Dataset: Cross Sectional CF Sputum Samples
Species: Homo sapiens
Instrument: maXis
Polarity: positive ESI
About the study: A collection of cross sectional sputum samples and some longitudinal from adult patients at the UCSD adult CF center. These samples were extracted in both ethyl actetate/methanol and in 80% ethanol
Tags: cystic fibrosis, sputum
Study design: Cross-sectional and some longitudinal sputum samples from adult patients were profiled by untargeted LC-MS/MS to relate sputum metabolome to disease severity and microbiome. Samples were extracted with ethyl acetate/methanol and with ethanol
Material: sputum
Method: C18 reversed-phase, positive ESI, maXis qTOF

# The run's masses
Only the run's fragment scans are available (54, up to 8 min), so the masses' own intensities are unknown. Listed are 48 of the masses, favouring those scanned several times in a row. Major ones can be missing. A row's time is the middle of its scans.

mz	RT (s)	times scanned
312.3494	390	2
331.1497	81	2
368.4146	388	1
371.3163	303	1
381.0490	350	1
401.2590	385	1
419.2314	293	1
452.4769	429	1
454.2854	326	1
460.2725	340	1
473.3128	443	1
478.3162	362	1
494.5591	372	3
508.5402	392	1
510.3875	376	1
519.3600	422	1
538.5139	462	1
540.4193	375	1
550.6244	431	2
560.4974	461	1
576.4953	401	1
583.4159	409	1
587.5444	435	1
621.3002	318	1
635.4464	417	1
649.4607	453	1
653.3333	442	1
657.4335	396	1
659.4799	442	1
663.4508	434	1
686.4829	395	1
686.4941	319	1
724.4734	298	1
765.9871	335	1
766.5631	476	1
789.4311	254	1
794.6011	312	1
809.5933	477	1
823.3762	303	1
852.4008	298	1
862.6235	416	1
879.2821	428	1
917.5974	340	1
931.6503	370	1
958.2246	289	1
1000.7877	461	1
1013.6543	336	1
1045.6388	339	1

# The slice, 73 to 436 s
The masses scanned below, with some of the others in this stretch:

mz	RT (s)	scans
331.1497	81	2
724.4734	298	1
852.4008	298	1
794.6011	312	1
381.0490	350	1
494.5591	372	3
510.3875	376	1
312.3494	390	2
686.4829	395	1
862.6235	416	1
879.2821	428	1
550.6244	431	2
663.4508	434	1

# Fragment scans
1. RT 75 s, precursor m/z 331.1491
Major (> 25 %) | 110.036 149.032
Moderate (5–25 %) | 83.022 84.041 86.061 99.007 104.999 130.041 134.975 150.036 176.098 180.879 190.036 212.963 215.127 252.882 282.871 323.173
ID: Low-mass fragments fit 86.061 C4H8NO+. No formula scored well. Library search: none.

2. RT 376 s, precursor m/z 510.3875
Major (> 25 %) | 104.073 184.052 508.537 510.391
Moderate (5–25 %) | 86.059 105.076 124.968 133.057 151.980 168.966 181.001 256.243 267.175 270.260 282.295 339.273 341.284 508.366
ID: Low-mass fragments fit 86.059 C4H8NO+. No formula scored well. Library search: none.

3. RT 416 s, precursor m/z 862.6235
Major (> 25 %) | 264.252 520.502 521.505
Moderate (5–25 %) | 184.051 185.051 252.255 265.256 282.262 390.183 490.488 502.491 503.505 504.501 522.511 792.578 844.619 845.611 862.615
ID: The ion is C46H88NO13+. A better scan would help confirm this.

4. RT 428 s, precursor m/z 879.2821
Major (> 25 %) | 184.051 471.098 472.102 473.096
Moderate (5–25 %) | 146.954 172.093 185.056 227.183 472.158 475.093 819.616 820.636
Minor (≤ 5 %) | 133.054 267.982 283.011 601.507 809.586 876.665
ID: Tentative composition C46H48NaO16+. (p = 0.55).
Peak formulas, by exact mass: 184.051: C12H8O2+•

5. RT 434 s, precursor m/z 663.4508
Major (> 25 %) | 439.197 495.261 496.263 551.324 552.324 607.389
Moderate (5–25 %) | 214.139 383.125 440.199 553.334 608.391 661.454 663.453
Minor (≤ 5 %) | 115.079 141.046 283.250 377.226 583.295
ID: The ion is C42H64O4P+. A better scan would help confirm this. Much of the strong signal is not assigned to this ion.

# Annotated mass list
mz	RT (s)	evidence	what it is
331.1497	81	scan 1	not assigned
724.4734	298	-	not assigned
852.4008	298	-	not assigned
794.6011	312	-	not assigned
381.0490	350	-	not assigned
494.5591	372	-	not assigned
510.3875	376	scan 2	not assigned
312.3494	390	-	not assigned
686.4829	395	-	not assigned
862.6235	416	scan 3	probably C46H88NO13+
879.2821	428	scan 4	tentatively C46H48NaO16+
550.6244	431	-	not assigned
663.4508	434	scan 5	probably C42H64O4P+ (the spectrum may be mixed)